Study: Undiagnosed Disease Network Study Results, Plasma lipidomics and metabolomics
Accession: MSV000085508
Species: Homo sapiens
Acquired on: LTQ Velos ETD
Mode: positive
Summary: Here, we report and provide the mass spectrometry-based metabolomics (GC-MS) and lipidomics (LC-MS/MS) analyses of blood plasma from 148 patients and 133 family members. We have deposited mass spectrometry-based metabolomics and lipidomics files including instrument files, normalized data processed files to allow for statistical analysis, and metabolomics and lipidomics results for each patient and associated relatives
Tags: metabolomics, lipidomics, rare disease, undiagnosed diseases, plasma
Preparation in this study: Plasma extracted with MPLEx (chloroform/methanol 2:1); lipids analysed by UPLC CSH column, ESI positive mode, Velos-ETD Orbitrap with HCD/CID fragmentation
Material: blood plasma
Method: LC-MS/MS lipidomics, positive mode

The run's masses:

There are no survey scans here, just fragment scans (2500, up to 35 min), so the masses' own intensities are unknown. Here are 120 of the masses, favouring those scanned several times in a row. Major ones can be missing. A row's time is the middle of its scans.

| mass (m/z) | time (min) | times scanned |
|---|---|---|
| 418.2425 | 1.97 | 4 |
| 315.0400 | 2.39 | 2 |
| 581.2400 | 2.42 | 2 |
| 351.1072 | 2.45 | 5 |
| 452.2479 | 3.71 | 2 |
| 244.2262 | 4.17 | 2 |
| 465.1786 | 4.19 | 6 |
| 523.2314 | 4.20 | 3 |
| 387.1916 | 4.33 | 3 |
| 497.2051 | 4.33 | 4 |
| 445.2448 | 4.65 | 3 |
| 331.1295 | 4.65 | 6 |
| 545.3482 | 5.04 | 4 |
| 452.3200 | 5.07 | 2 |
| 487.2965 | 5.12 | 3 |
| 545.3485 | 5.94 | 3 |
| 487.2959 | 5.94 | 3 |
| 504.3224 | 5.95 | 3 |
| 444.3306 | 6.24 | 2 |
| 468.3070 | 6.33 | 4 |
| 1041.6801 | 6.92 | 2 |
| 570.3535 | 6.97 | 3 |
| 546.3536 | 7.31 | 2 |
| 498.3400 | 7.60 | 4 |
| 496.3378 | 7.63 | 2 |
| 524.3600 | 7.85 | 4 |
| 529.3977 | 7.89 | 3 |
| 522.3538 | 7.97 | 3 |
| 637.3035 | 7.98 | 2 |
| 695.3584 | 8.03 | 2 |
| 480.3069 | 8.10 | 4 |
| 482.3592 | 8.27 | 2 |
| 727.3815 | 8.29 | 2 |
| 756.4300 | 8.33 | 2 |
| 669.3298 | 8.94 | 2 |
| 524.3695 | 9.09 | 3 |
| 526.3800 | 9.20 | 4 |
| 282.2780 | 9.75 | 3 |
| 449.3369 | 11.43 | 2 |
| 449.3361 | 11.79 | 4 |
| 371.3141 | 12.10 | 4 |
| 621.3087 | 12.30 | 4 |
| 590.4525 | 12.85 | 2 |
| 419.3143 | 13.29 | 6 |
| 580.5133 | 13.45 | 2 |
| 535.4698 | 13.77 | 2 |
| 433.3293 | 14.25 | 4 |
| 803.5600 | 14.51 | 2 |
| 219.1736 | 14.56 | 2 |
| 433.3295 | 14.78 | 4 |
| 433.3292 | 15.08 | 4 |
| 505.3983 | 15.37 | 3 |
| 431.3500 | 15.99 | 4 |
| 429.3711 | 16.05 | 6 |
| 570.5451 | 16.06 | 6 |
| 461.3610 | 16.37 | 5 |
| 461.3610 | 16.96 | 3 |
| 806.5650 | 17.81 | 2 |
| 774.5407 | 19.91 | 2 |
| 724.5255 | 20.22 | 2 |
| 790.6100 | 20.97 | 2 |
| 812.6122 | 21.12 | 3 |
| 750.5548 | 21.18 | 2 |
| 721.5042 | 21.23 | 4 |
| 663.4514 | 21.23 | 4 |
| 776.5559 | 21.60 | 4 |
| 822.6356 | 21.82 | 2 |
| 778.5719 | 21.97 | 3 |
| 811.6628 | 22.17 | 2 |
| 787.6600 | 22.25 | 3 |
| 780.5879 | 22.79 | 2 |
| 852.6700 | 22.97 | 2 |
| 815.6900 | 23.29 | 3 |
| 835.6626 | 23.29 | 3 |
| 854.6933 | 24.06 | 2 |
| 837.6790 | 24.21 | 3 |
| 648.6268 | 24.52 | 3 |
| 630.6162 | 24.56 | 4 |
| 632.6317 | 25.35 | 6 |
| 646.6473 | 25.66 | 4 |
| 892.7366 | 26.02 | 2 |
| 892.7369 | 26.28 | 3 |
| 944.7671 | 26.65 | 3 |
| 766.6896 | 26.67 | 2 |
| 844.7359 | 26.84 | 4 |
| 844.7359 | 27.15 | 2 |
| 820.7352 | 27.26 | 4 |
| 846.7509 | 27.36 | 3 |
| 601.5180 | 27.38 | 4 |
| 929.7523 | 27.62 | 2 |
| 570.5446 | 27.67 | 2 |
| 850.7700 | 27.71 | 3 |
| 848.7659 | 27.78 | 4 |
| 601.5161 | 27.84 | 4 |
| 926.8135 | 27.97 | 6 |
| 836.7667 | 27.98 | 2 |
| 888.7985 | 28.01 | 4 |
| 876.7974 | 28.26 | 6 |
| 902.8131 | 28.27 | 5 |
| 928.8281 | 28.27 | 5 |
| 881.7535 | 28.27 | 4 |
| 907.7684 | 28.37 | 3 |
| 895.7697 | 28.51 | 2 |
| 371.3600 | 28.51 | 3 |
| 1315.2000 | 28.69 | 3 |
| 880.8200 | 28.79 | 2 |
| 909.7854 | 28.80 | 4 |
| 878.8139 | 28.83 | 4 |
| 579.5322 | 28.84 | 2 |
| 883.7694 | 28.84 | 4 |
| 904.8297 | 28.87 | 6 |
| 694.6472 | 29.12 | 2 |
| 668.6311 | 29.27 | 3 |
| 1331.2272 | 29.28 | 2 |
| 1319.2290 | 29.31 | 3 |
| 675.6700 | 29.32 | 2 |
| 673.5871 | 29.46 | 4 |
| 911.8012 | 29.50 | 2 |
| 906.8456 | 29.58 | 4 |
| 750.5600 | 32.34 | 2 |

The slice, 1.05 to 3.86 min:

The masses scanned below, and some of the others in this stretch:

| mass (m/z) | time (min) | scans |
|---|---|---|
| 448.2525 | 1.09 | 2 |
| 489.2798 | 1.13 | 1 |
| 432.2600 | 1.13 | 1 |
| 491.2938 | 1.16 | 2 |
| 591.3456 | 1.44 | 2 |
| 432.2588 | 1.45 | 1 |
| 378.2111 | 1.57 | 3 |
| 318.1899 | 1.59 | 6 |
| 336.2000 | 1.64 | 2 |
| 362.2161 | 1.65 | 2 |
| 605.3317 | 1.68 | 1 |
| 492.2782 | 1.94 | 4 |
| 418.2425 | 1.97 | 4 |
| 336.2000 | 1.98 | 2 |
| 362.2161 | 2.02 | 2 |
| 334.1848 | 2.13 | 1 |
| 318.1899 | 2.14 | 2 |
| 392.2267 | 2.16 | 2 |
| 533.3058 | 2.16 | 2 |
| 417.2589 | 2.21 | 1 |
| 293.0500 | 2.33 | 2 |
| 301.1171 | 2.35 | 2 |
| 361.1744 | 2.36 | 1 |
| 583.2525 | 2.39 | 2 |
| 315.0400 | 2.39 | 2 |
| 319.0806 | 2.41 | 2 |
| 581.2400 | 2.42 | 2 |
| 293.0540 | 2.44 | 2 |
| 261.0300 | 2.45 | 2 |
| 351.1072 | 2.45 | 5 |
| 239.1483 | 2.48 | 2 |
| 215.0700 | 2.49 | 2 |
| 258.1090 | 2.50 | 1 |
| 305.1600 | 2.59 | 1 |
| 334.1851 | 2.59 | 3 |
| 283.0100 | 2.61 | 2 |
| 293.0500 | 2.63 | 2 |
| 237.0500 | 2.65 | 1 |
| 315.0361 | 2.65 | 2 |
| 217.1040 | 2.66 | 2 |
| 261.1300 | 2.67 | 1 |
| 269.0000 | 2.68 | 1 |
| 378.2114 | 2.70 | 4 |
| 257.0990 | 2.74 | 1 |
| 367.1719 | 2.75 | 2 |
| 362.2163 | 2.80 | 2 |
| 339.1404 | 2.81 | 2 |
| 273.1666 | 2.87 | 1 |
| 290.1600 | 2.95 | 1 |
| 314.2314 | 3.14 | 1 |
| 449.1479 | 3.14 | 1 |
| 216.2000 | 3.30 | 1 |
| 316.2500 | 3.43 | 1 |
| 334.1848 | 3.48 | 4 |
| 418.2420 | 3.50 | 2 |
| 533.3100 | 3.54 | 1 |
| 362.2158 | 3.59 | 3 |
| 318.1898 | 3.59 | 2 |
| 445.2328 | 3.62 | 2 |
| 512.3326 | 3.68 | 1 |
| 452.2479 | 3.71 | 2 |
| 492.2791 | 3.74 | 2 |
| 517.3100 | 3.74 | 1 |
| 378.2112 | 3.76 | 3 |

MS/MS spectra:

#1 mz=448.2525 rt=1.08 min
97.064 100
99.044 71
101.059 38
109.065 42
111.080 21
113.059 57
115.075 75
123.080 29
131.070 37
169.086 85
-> Best ion formula, uncertain: C21H38NO9+.
Peaks: 169.086: C9H13O3+ | 131.070: C6H11O3+ | 123.080: C8H11O+ | 115.075: C6H11O2+ | 113.059: C6H9O2+ | 111.080: C7H11O+ | 109.065: C7H9O+ | 101.059: C5H9O2+ | 99.044: C5H7O2+ | 97.064: C6H9O+

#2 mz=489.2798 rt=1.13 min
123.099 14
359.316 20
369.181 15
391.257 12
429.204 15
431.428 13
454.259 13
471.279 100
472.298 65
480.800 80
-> Best ion formula, uncertain: C26H42NaO7+. Much of the strong signal is not assigned to this ion.

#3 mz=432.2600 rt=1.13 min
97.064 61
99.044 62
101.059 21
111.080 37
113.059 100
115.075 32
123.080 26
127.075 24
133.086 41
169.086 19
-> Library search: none. No formula scored well. Low-mass fragments fit 169.086 C9H13O3+, 133.086 C6H13O3+, 127.075 C7H11O2+, 123.080 C8H11O+, 115.075 C6H11O2+, 113.059 C6H9O2+, 111.080 C7H11O+, 101.059 C5H9O2+, 99.044 C5H7O2+, 97.064 C6H9O+.

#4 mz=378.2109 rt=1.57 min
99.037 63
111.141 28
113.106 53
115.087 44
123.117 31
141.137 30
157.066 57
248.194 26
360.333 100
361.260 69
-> Best ion formula, uncertain: C17H32NO8+. This scan alone may not settle the call. Much of the strong signal is not assigned to this ion.

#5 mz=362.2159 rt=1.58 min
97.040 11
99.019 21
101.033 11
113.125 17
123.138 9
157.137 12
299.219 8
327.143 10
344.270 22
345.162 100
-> The ion is C17H32NO7+. This scan alone may not settle the call. Much of the strong signal is not assigned to this ion.

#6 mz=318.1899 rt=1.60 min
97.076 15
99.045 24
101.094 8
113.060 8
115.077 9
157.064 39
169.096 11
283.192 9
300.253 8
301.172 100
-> The ion is C15H28NO6+. This scan alone may not settle the call. Much of the strong signal is not assigned to this ion.

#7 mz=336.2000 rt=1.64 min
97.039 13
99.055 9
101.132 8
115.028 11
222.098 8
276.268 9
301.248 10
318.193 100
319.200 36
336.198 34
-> Best ion formula, uncertain: C15H30NO7+. This ion alone may not settle the call.

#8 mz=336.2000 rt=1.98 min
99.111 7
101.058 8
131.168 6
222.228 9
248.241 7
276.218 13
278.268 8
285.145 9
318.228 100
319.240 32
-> Best ion formula, uncertain: C15H30NO7+. This ion alone may not settle the call. Much of the strong signal is not assigned to this ion.

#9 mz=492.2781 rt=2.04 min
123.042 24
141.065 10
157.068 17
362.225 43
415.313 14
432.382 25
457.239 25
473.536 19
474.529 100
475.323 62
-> The ion is C23H42NO10+. This scan alone may not settle the call. Much of the strong signal is not assigned to this ion.

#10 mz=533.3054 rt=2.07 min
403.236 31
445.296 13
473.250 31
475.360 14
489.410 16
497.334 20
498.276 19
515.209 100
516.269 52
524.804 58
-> Best ion formula, uncertain: C25H45N2O10+. This ion alone may not settle the call.

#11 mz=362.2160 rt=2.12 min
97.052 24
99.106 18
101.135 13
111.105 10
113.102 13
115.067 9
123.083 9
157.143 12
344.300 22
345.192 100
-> The ion is C17H32NO7+. This scan alone may not settle the call.

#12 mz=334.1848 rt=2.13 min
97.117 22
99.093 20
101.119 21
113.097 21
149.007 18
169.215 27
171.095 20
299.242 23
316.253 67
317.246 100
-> The ion is C15H28NO7+. This scan alone may not settle the call. Much of the strong signal is not assigned to this ion.

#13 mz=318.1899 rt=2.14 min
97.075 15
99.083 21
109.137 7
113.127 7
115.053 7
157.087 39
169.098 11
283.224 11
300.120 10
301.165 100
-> Likely formula C15H24O6 ([M+NH4]+, ion C15H28NO6+). This scan alone may not settle the call.
Peaks: 301.165: C15H25O6+ (loss of NH3) | 115.053: C9H7+

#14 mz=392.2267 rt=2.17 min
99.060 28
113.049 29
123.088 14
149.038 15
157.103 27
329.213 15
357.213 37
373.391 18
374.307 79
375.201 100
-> Best ion formula, uncertain: C18H34NO8+. This scan alone may not settle the call.

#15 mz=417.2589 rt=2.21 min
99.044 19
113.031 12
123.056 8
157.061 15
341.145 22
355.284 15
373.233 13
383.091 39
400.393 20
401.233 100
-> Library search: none. No formula scored well. Low-mass fragments fit 123.056 C6H7N2O+, 99.044 C5H7O2+.

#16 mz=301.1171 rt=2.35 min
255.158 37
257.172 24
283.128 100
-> Best ion formula, uncertain: C16H17N2O4+. Much of the strong signal is not assigned to this ion.

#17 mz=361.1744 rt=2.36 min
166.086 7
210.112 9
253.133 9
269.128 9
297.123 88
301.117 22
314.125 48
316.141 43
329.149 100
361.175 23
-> Likely formula C19H24N2O5 ([M+H]+, ion C19H25N2O5+).
Peaks: 361.175: C19H25N2O5+ (precursor) | 329.149: C18H21N2O4+ (loss of CH4O) | 316.141: C17H20N2O4+• | 314.125: C17H18N2O4+• | 301.117: C16H17N2O4+ (loss of C3H8O) | 297.123: C17H17N2O3+ | 269.128: C16H17N2O2+ (loss of C3H8O3) | 253.133: C16H17N2O+ | 210.112: C11H16NO3+ | 166.086: C9H12NO2+

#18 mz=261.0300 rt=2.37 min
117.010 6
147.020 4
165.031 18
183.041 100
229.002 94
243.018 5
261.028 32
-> Reads as metal adduct ion.

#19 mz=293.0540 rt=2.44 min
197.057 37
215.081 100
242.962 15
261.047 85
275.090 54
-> Reads as inorganic or metal-containing ion. This scan alone may not settle the call.

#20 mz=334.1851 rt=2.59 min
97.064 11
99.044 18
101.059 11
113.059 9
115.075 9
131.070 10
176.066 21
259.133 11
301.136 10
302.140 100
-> Best ion formula, uncertain: C15H28NO7+. This spectrum alone may not be enough to confirm it.

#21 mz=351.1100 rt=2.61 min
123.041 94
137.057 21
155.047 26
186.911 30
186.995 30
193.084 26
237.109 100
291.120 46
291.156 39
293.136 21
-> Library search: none. No formula scored well.

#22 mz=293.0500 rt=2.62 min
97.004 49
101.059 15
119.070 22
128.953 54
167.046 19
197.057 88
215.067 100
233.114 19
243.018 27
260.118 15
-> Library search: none. No formula scored well. Low-mass fragments fit 119.070 C5H11O3+, 101.059 C5H9O2+.

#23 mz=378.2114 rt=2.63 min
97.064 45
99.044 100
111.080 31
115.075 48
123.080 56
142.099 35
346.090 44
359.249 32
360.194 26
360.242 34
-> Best ion formula, uncertain: C17H32NO8+. This ion alone may not settle the call.
Peaks: 123.080: C8H11O+ | 115.075: C6H11O2+ | 111.080: C7H11O+ | 99.044: C5H7O2+ | 97.064: C6H9O+

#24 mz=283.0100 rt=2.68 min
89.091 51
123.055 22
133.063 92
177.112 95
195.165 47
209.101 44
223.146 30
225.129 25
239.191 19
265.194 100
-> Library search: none. No formula scored well. Low-mass fragments fit 123.055 C6H7N2O+.

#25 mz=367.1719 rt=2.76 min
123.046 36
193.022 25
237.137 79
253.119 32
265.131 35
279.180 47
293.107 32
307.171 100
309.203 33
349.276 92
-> Best ion formula, uncertain: C17H28NaO7+. This scan alone may not settle the call. Much of the strong signal is not assigned to this ion.

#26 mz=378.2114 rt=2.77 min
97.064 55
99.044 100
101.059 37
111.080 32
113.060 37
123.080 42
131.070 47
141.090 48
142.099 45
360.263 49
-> Best ion formula, uncertain: C17H32NO8+. This ion alone may not settle the call.
Peaks: 141.090: C8H13O2+ | 131.070: C6H11O3+ | 123.080: C8H11O+ | 113.060: C6H9O2+ | 111.080: C7H11O+ | 101.059: C5H9O2+ | 99.044: C5H7O2+ | 97.064: C6H9O+

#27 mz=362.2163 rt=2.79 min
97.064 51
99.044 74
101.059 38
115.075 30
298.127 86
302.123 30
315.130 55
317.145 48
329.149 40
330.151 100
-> The ion is C17H32NO7+. This scan alone may not settle the call.

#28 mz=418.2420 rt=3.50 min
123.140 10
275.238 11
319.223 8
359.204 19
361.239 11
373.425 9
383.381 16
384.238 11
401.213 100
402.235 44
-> The ion is C20H36NO8+. This scan alone may not settle the call.

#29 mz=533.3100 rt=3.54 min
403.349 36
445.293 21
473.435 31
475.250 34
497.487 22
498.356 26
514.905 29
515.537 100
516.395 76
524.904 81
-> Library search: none. No formula scored well.

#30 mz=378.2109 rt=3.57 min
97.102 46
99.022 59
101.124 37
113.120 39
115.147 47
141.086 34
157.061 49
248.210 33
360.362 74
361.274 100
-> Best ion formula, uncertain: C17H32NO8+. This scan alone may not settle the call. Much of the strong signal is not assigned to this ion.

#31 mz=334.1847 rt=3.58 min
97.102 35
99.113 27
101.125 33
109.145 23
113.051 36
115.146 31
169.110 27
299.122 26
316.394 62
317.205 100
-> The ion is C15H28NO7+. This scan alone may not settle the call. Much of the strong signal is not assigned to this ion.

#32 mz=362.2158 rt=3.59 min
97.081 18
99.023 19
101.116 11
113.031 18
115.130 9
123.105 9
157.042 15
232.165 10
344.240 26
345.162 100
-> The ion is C17H32NO7+. This scan alone may not settle the call. Much of the strong signal is not assigned to this ion.

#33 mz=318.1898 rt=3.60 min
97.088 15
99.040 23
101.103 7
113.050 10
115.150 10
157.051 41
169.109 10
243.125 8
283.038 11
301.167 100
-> Best ion formula, uncertain: C15H28NO6+. This scan alone may not settle the call.

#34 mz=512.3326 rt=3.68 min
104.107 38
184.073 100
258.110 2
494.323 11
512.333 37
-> Tentatively the lipid LPC 16:0;O (C24H50NO8P, [M+H]+).
Peaks: 512.333: C24H51NO8P+ (precursor) | 494.323: C24H49NO7P+ (loss of H2O) | 184.073: C5H15NO4P+ | 104.107: C5H14NO+

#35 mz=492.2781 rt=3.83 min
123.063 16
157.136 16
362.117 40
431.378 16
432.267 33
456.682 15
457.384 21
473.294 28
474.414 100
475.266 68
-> The ion is C23H42NO10+. This scan alone may not settle the call. Much of the strong signal is not assigned to this ion.

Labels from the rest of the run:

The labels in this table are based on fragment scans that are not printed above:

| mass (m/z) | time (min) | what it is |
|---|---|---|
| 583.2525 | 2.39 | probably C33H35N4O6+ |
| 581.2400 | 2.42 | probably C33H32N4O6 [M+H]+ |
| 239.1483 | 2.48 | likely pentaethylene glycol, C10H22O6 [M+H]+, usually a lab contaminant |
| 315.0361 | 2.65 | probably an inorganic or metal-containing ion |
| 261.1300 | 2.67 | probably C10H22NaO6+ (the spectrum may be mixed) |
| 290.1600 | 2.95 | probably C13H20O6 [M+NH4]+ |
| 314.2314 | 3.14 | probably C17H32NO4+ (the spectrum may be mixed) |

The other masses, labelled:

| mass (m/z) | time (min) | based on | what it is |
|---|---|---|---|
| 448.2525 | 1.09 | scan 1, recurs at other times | tentatively C21H38NO9+ (perhaps background, or a peak's tail) |
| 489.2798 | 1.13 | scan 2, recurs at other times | tentatively C26H42NaO7+ (the spectrum may be mixed) (perhaps background, or a peak's tail) |
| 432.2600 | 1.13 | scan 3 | unassigned |
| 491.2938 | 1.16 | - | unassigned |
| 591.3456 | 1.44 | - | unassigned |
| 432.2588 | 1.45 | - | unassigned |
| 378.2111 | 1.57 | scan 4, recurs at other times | tentatively C17H32NO8+ (the spectrum may be mixed) (perhaps background, or a peak's tail) |
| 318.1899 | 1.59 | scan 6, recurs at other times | probably C15H28NO6+ (the spectrum may be mixed) (perhaps background, or a peak's tail) |
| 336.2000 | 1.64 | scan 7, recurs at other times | tentatively C15H30NO7+ (perhaps background, or a peak's tail) |
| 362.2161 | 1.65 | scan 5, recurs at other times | probably C17H32NO7+ (the spectrum may be mixed) (perhaps background, or a peak's tail) |
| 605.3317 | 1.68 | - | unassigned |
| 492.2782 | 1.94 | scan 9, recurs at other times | probably C23H42NO10+ (the spectrum may be mixed) (perhaps background, or a peak's tail) |
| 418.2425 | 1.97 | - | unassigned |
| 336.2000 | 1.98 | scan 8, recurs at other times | tentatively C15H30NO7+ (the spectrum may be mixed) (perhaps background, or a peak's tail) |
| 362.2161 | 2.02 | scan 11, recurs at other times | probably C17H32NO7+ (perhaps background, or a peak's tail) |
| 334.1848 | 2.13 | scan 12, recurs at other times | probably C15H28NO7+ (the spectrum may be mixed) (perhaps background, or a peak's tail) |
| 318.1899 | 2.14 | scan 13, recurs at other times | probably C15H24O6 [M+NH4]+ (perhaps background, or a peak's tail) |
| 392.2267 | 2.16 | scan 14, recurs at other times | tentatively C18H34NO8+ (perhaps background, or a peak's tail) |
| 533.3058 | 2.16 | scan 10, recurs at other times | tentatively C25H45N2O10+ (perhaps background, or a peak's tail) |
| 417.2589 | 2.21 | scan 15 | unassigned |
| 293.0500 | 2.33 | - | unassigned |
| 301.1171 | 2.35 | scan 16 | tentatively C16H17N2O4+ (the spectrum may be mixed) |
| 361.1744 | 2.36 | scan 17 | probably C19H24N2O5 [M+H]+ |
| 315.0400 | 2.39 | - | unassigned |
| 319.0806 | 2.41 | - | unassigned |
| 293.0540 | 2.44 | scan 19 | probably an inorganic or metal-containing ion |
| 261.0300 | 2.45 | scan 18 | probably a metal adduct ion |
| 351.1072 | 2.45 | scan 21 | unassigned |
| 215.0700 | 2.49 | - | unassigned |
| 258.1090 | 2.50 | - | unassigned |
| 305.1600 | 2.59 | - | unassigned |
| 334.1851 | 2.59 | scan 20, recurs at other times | tentatively C15H28NO7+ (perhaps background, or a peak's tail) |
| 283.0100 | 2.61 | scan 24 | unassigned |
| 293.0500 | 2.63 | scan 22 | unassigned |
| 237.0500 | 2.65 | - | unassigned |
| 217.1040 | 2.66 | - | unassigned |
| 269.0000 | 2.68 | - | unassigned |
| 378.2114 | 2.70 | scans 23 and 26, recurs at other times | tentatively C17H32NO8+ (perhaps background, or a peak's tail) |
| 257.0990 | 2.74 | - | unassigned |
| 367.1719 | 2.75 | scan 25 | tentatively C17H28NaO7+ (the spectrum may be mixed) |
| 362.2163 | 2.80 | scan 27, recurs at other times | probably C17H32NO7+ (perhaps background, or a peak's tail) |
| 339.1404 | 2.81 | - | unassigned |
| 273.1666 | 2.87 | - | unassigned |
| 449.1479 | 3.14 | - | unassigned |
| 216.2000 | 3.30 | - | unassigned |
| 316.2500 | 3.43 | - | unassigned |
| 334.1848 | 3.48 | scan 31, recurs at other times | probably C15H28NO7+ (the spectrum may be mixed) (perhaps background, or a peak's tail) |
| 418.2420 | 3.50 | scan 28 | probably C20H36NO8+ |
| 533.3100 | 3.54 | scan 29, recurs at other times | unassigned (perhaps background, or a peak's tail) |
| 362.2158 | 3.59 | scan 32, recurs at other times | probably C17H32NO7+ (the spectrum may be mixed) (perhaps background, or a peak's tail) |
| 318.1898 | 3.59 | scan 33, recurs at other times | tentatively C15H28NO6+ (perhaps background, or a peak's tail) |
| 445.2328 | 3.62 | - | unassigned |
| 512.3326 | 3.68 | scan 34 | tentatively LPC 16:0;O, C24H50NO8P [M+H]+ |
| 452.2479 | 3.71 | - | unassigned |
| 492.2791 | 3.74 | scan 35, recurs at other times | probably C23H42NO10+ (the spectrum may be mixed) (perhaps background, or a peak's tail) |
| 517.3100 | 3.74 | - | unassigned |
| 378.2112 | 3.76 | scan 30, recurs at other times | tentatively C17H32NO8+ (the spectrum may be mixed) (perhaps background, or a peak's tail) |